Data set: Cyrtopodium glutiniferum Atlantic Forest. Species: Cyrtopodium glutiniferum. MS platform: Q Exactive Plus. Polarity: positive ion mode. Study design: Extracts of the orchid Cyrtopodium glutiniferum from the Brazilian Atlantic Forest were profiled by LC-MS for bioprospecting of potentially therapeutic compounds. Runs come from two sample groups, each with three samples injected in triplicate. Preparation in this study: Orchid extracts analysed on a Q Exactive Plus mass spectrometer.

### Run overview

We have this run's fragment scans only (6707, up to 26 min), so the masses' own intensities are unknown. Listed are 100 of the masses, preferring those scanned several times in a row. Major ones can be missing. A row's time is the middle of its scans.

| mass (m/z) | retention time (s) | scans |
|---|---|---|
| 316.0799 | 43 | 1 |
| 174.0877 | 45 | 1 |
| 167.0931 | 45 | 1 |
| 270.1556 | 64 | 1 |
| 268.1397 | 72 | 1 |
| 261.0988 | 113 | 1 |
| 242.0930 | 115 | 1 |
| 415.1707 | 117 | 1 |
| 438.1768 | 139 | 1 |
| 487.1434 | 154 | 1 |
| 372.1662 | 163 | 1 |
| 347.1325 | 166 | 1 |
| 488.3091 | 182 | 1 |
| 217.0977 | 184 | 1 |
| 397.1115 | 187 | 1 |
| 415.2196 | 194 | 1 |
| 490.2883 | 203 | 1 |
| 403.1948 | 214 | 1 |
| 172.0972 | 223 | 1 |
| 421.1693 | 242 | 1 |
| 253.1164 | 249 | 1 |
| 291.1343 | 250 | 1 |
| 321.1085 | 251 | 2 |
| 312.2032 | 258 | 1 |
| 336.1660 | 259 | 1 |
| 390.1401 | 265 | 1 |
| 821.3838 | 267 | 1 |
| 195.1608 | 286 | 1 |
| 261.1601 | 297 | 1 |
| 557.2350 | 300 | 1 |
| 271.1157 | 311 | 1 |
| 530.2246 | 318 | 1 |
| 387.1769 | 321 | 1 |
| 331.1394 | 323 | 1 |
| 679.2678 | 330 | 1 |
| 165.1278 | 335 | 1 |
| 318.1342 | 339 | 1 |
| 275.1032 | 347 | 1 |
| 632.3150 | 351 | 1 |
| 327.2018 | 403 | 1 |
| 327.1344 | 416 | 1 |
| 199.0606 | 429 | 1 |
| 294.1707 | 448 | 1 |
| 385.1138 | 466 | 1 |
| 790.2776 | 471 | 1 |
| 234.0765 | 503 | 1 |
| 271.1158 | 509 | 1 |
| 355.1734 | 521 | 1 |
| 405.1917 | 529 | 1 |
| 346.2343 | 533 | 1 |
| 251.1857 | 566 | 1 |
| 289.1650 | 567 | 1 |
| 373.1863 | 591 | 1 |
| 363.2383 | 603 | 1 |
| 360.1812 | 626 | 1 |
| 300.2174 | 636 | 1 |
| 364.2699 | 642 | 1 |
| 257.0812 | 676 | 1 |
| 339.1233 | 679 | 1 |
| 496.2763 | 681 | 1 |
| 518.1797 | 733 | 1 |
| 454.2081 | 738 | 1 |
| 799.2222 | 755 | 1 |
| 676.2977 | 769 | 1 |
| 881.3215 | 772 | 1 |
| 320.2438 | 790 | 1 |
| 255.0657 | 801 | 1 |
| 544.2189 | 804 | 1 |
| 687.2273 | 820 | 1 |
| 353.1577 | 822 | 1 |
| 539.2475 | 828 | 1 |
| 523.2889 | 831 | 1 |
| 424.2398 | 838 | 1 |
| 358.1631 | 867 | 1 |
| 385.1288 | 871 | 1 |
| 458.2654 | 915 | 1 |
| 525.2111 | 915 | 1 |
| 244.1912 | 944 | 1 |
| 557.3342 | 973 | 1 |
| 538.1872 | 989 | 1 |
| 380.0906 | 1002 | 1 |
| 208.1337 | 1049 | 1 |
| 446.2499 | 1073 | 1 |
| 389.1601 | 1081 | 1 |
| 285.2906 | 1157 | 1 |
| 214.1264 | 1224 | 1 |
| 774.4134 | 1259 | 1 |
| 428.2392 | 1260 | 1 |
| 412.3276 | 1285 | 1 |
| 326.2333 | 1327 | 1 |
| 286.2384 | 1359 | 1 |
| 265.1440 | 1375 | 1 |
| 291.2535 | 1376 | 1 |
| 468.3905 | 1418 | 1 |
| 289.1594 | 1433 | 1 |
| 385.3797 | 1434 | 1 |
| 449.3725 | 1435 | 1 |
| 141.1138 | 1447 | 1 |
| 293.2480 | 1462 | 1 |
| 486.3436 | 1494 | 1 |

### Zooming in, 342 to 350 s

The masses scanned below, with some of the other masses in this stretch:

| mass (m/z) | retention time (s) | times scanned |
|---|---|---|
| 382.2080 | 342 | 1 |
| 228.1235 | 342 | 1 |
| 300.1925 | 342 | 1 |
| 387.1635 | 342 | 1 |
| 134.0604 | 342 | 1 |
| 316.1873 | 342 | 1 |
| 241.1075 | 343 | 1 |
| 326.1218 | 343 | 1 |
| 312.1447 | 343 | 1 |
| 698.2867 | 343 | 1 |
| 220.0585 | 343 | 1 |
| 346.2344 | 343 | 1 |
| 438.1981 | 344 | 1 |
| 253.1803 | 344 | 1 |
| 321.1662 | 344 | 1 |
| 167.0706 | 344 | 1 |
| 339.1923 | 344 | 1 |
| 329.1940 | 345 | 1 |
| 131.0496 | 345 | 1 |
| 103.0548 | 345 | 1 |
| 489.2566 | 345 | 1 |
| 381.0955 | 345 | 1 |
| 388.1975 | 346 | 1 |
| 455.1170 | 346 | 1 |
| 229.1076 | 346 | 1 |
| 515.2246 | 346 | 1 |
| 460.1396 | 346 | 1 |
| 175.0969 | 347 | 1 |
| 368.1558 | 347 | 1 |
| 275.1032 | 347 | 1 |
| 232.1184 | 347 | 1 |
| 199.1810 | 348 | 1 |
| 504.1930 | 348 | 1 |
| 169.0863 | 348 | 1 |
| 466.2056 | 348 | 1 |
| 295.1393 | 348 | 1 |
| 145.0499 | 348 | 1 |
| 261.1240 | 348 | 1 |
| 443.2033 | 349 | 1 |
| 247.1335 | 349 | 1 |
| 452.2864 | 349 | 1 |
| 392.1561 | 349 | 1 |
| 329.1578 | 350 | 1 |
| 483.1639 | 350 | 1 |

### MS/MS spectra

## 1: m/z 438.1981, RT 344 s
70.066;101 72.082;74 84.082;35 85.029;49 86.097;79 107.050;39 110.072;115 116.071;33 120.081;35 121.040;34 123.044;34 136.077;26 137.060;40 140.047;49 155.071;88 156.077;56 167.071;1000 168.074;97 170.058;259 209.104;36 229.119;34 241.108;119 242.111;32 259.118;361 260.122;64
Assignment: Likely formula C18H28O11 ([M+NH4]+, ion C18H32NO11+).
Peak formulas, by exact mass:
- 85.029: C4H5O2+
- 155.071: C8H11O3+
- 167.071: C9H11O3+
- 170.058: C8H10O4+•
- 241.108: C12H17O5+
- 259.118: C12H19O6+
Ranked candidates for C18H28O11 [M+NH4]+:
- COc1cc(CO)cc(OC)c1OC(CO)COC1OC(CO)C(O)C(O)C1O (in silico) 0.12
- none of these 0.88

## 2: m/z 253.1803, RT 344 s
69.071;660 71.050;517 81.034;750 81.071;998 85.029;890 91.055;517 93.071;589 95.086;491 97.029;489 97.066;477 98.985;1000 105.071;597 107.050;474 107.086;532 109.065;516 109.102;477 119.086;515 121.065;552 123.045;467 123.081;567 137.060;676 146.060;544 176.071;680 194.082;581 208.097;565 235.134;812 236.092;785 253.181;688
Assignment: Likely formula C15H24O3 ([M+H]+, ion C15H25O3+).
Peak formulas, by exact mass:
- 69.071: C5H9+
- 71.050: C4H7O+
- 81.034: C5H5O+
- 81.071: C6H9+
- 85.029: C4H5O2+
- 91.055: C7H7+
- 93.071: C7H9+
- 95.086: C7H11+
- 97.029: C5H5O2+
- 97.066: C6H9O+
- 105.071: C8H9+
- 107.050: C7H7O+
- 107.086: C8H11+
- 109.065: C7H9O+
- 109.102: C8H13+
- 119.086: C9H11+
- 121.065: C8H9O+
- 123.045: C7H7O2+
- 123.081: C8H11O+
- 137.060: C8H9O2+
- 253.181: precursor

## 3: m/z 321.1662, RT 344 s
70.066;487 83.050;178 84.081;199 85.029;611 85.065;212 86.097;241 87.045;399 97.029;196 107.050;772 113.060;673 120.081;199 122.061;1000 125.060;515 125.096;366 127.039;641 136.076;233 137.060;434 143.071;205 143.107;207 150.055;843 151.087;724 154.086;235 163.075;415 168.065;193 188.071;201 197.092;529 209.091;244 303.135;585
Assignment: By mass alone: 143.107 C8H15O2+, 143.071 C7H11O3+, 127.039 C6H7O3+, 125.060 C7H9O2+, 113.060 C6H9O2+, 107.050 C7H7O+, 97.029 C5H5O2+, 87.045 C4H7O2+, 86.097 C5H12N+, 85.065 C5H9O+, 85.029 C4H5O2+, 84.081 C5H10N+, 83.050 C5H7O+, 70.066 C4H8N+. Possible markers: 86.097 (leucine or isoleucine immonium), 84.081 (lysine or pipecolate immonium), 70.066 (proline immonium).

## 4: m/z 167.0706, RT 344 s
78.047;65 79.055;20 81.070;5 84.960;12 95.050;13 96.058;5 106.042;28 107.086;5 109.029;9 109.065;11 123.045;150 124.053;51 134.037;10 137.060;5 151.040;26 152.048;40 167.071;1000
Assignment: Ion formula C9H11O3+; adduct and structure open.
Peak formulas, by exact mass:
- 78.047: C6H6+•
- 79.055: C6H7+
- 95.050: C6H7O+
- 106.042: C7H6O+•
- 109.029: C6H5O2+
- 109.065: C7H9O+
- 123.045: C7H7O2+
- 124.053: C7H8O2+•
- 151.040: C8H7O3+
- 152.048: C8H8O3+•
- 167.071: precursor

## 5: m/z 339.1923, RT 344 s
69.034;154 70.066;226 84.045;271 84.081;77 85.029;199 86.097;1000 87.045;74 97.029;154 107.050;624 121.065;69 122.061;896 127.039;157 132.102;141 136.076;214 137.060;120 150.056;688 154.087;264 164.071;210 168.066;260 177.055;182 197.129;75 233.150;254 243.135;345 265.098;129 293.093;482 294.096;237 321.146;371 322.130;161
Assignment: Ion formula probably C17H27N2O5+. The call may need more than this one scan.
Peak formulas, by exact mass:
- 69.034: C4H5O+
- 70.066: C4H8N+
- 84.045: C4H6NO+
- 84.081: C5H10N+
- 85.029: C4H5O2+
- 86.097: C5H12N+
- 87.045: C4H7O2+
- 97.029: C5H5O2+
- 107.050: C7H7O+
- 121.065: C8H9O+
- 122.061: C7H8NO+
- 127.039: C6H7O3+
- 132.102: C6H14NO2+
- 136.076: C8H10NO+
- 137.060: C8H9O2+
- 150.056: C8H8NO2+
- 154.087: C8H12NO2+
- 164.071: C9H10NO2+
- 168.066: C8H10NO3+
- 177.055: C10H9O3+
- 197.129: C10H17N2O2+
- 233.150: C10H21N2O4+
- 243.135: C11H19N2O4+

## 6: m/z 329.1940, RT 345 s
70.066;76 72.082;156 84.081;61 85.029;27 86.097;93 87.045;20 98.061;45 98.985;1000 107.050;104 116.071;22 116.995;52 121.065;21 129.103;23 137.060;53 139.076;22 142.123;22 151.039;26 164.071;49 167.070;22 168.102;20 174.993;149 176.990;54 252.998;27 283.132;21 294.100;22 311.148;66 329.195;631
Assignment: By mass alone: 107.050 C7H7O+, 86.097 C5H12N+, 84.081 C5H10N+, 72.082 C4H10N+, 70.066 C4H8N+.

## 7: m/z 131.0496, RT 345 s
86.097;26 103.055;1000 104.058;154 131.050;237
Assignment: Ion formula C9H7O+; adduct and structure open.
Peak formulas, by exact mass:
- 103.055: C8H7+
- 131.050: precursor

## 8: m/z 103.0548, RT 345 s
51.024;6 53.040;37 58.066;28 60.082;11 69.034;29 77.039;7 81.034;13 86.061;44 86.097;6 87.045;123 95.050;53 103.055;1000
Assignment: Ion formula C8H7+; adduct and structure open. May be an in-source fragment.

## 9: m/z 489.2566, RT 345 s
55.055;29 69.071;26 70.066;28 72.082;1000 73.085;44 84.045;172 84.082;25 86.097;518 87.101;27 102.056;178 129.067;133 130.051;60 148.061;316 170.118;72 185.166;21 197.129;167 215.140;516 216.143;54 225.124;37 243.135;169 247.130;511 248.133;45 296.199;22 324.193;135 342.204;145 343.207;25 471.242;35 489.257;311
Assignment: Likely formula C21H36N4O9 ([M+H]+, ion C21H37N4O9+). Class: Polypeptides.
Peak formulas, by exact mass:
- 72.082: C4H10N+
- 84.045: C4H6NO+
- 86.097: C5H12N+
- 102.056: C4H8NO2+
- 129.067: C5H9N2O2+
- 130.051: C5H8NO3+
- 148.061: C5H10NO4+
- 170.118: C9H16NO2+
- 197.129: C10H17N2O2+
- 215.140: C10H19N2O3+
- 243.135: C11H19N2O4+
- 247.130: C10H19N2O5+
- 324.193: C16H26N3O4+
- 342.204: C16H28N3O5+
- 489.257: precursor
Ranked candidates for C21H36N4O9 [M+H]+:
- CC(C)CC(NC(=O)C(N)CCC(=O)O)C(=O)NC(C(=O)NC(CCC(=O)O)C(=O)O)C(C)C (in silico) 0.06
- CCC(C)C(NC(=O)C(N)CCC(=O)O)C(=O)NC(C(=O)NC(CCC(=O)O)C(=O)O)C(C)C (in silico) 0.04
- none of these 0.90

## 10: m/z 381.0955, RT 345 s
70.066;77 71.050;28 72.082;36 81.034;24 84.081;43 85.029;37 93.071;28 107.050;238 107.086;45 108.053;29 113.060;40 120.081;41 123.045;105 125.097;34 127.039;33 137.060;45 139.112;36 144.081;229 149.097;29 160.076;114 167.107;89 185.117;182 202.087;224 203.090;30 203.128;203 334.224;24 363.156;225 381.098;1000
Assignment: By mass alone: 149.097 C10H13O+, 144.081 C10H10N+, 139.112 C9H15O+, 127.039 C6H7O3+, 125.097 C8H13O+, 123.045 C7H7O2+, 120.081 C8H10N+, 113.060 C6H9O2+, 107.086 C8H11+, 107.050 C7H7O+, 93.071 C7H9+, 85.029 C4H5O2+, 84.081 C5H10N+, 81.034 C5H5O+, 72.082 C4H10N+, 71.050 C4H7O+, 70.066 C4H8N+. Possible markers: 120.081 (phenylalanine immonium), 84.081 (lysine or pipecolate immonium), 70.066 (proline immonium).

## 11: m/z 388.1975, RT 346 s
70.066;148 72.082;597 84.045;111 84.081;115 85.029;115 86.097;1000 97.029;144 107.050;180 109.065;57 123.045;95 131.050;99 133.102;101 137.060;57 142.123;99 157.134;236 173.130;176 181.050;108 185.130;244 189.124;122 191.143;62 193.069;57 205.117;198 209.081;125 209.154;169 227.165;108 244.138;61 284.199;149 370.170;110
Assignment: Ion formula probably C18H30NO8+.
Peak formulas, by exact mass:
- 85.029: C4H5O2+
- 97.029: C5H5O2+
- 107.050: C7H7O+
- 109.065: C7H9O+
- 123.045: C7H7O2+
- 131.050: C9H7O+
- 133.102: C10H13+
- 137.060: C8H9O2+
- 181.050: C9H9O4+
- 191.143: C13H19O+
- 209.081: C11H13O4+
- 209.154: C13H21O2+
- 227.165: C13H23O3+

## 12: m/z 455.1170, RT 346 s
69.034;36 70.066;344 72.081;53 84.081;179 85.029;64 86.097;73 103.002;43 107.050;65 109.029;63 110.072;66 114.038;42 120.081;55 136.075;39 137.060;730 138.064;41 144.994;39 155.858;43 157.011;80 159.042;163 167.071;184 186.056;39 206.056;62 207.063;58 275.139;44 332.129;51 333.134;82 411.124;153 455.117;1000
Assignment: By mass alone: 120.081 C8H10N+, 110.072 C5H8N3+, 109.029 C6H5O2+, 107.050 C7H7O+, 86.097 C5H12N+, 85.029 C4H5O2+, 84.081 C5H10N+, 72.081 C4H10N+, 70.066 C4H8N+. Possible markers: 84.081 (lysine or pipecolate immonium), 70.066 (proline immonium).

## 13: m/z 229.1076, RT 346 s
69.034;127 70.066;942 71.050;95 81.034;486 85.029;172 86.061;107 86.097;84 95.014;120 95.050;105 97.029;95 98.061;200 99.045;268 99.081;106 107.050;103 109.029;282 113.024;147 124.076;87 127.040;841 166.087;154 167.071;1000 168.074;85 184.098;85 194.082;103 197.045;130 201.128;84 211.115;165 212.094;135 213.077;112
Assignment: By mass alone: 127.040 C6H7O3+, 124.076 C7H10NO+, 113.024 C5H5O3+, 109.029 C6H5O2+, 107.050 C7H7O+, 99.081 C6H11O+, 99.045 C5H7O2+, 98.061 C5H8NO+, 97.029 C5H5O2+, 95.050 C6H7O+, 95.014 C5H3O2+, 86.097 C5H12N+, 86.061 C4H8NO+, 85.029 C4H5O2+, 81.034 C5H5O+, 71.050 C4H7O+, 70.066 C4H8N+, 69.034 C4H5O+. Possible markers: 70.066 (proline immonium).

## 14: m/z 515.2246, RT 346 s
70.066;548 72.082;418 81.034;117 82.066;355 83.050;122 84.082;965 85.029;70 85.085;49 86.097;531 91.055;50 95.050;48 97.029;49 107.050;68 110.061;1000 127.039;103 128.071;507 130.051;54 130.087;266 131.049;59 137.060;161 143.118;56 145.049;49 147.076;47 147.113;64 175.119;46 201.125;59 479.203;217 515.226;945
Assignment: Precursor ion composition C23H35N2O11+; no structure assigned.
Peak formulas, by exact mass:
- 70.066: C4H8N+
- 72.082: C4H10N+
- 81.034: C5H5O+
- 82.066: C5H8N+
- 83.050: C5H7O+
- 84.082: C5H10N+
- 85.029: C4H5O2+
- 86.097: C5H12N+
- 91.055: C7H7+
- 95.050: C6H7O+
- 97.029: C5H5O2+
- 107.050: C7H7O+
- 110.061: C6H8NO+
- 127.039: C6H7O3+
- 128.071: C6H10NO2+
- 130.051: C5H8NO3+
- 130.087: C6H12NO2+
- 131.049: C9H7O+
- 137.060: C8H9O2+
- 143.118: C7H15N2O+
- 147.076: C5H11N2O3+
- 147.113: C6H15N2O2+
- 201.125: C9H17N2O3+
- 515.226: precursor

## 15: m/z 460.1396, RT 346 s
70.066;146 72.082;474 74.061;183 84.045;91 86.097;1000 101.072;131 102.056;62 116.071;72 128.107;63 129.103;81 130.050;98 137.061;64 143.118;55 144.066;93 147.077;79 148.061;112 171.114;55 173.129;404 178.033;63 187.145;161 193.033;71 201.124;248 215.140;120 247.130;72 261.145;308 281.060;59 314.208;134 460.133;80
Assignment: By mass alone: 173.129 C8H17N2O2+, 171.114 C8H15N2O2+, 148.061 C5H10NO4+, 147.077 C5H11N2O3+, 144.066 C6H10NO3+, 143.118 C7H15N2O+, 137.061 C8H9O2+, 130.050 C5H8NO3+, 129.103 C6H13N2O+, 128.107 C7H14NO+, 116.071 C5H10NO2+, 102.056 C4H8NO2+, 101.072 C4H9N2O+, 86.097 C5H12N+, 74.061 C3H8NO+. Possible markers: 86.097 (leucine or isoleucine immonium).

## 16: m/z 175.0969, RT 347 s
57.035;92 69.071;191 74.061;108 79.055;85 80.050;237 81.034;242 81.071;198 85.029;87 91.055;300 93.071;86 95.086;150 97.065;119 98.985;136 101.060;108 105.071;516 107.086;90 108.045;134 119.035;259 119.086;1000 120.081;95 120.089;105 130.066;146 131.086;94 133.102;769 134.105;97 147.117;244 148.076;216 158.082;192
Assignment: Likely formula C8H14O4 ([M+H]+, ion C8H15O4+).

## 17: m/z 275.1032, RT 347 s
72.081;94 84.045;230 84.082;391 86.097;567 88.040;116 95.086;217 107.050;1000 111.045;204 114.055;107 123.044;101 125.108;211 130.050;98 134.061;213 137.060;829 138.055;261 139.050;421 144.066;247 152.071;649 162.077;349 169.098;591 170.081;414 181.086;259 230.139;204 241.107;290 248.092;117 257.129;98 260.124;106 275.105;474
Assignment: Likely formula C14H14N2O4 ([M+H]+, ion C14H15N2O4+).
Peak formulas, by exact mass:
- 72.081: C4H10N+
- 84.045: C4H6NO+
- 84.082: C5H10N+
- 88.040: C3H6NO2+
- 95.086: C7H11+
- 107.050: C7H7O+
- 111.045: C6H7O2+
- 114.055: C5H8NO2+
- 123.044: C7H7O2+
- 130.050: C5H8NO3+
- 134.061: C8H8NO+
- 137.060: C8H9O2+
- 138.055: C7H8NO2+
- 139.050: C6H7N2O2+
- 144.066: C6H10NO3+
- 152.071: C8H10NO2+
- 170.081: C8H12NO3+
- 181.086: C10H13O3+
- 275.105: precursor

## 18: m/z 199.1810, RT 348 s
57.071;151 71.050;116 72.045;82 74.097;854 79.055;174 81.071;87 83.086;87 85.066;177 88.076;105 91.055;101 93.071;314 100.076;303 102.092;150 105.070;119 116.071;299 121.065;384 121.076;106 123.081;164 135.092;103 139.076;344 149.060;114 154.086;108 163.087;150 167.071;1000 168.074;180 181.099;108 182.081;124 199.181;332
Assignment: Ion formula C11H23N2O+; adduct and structure open. This scan alone may not settle the call.

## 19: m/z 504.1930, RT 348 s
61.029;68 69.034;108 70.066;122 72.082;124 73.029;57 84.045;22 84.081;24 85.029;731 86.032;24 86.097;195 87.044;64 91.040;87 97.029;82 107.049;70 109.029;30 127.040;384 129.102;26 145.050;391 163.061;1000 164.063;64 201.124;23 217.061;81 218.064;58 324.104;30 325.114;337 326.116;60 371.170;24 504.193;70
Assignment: Ion formula probably C18H34NO15+.
Peak formulas, by exact mass:
- 61.029: C2H5O2+
- 69.034: C4H5O+
- 73.029: C3H5O2+
- 85.029: C4H5O2+
- 87.044: C4H7O2+
- 91.040: C3H7O3+
- 97.029: C5H5O2+
- 107.049: C7H7O+
- 127.040: C6H7O3+
- 145.050: C6H9O4+
- 163.061: C6H11O5+
- 504.193: precursor

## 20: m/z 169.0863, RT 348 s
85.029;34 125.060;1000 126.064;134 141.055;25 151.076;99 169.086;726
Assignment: Likely 2-(2-hydroxypropyl)-6-methylpyran-4-one, Cc1cc(=O)cc(CC(C)O)o1 (C9H12O3, [M+H]+).
Peak formulas, by exact mass:
- 125.060: C7H9O2+
- 151.076: C9H11O2+
- 169.086: precursor
Ranked candidates for C9H12O3 [M+H]+:
- 2-(2-hydroxypropyl)-6-methylpyran-4-one, Cc1cc(=O)cc(CC(C)O)o1 0.72
- none of these 0.28

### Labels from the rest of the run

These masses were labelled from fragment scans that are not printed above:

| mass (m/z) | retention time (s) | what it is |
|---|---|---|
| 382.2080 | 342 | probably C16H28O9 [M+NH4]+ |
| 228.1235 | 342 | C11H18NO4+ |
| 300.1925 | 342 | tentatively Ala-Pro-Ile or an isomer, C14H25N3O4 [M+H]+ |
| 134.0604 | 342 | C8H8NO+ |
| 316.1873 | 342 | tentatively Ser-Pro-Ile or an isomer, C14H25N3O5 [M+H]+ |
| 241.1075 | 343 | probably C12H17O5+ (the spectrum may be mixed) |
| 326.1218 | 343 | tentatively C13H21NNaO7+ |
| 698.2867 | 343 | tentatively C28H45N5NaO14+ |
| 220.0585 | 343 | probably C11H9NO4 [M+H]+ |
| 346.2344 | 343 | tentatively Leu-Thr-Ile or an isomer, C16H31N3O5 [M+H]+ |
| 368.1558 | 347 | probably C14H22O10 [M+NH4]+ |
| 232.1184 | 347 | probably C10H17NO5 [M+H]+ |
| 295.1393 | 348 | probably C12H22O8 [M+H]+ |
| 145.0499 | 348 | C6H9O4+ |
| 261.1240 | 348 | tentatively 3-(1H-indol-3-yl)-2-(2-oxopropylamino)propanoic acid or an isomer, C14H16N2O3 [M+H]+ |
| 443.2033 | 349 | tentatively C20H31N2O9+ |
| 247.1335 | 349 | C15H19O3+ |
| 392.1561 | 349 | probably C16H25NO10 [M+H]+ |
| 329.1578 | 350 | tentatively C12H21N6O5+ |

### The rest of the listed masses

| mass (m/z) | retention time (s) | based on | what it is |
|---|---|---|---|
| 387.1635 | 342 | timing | probably [M+Na]+ of the molecule that gives 382.2080 (C16H28O9) |
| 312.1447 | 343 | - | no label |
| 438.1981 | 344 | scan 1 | probably C18H28O11 [M+NH4]+ |
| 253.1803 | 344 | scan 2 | probably C15H24O3 [M+H]+ |
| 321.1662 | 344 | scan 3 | no label |
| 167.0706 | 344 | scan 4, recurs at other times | C9H11O3+ (perhaps background, or a peak's tail) |
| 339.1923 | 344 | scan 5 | tentatively C17H27N2O5+ |
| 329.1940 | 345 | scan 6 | no label |
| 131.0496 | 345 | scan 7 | C9H7O+ |
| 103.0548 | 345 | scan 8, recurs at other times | probably C8H7+ (perhaps background, or a peak's tail) |
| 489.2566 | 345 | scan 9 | probably C21H36N4O9 [M+H]+ |
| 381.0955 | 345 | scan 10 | no label |
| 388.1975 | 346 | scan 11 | tentatively C18H30NO8+ |
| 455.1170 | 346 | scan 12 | no label |
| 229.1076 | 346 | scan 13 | no label |
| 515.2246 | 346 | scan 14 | C23H35N2O11+ |
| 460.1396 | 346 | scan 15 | no label |
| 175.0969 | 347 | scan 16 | probably C8H14O4 [M+H]+ |
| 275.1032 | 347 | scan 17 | probably C14H14N2O4 [M+H]+ |
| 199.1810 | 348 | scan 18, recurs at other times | probably C11H23N2O+ (perhaps background, or a peak's tail) |
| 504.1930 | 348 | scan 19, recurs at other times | tentatively C18H34NO15+ (perhaps background, or a peak's tail) |
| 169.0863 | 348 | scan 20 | likely 2-(2-hydroxypropyl)-6-methylpyran-4-one, C9H12O3 [M+H]+ |
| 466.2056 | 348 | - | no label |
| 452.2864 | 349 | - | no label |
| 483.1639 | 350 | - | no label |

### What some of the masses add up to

- At 342 s, 2 masses probably come from one molecule, C16H28O9: 382.2080 [M+NH4]+ and 387.1635 [M+Na]+.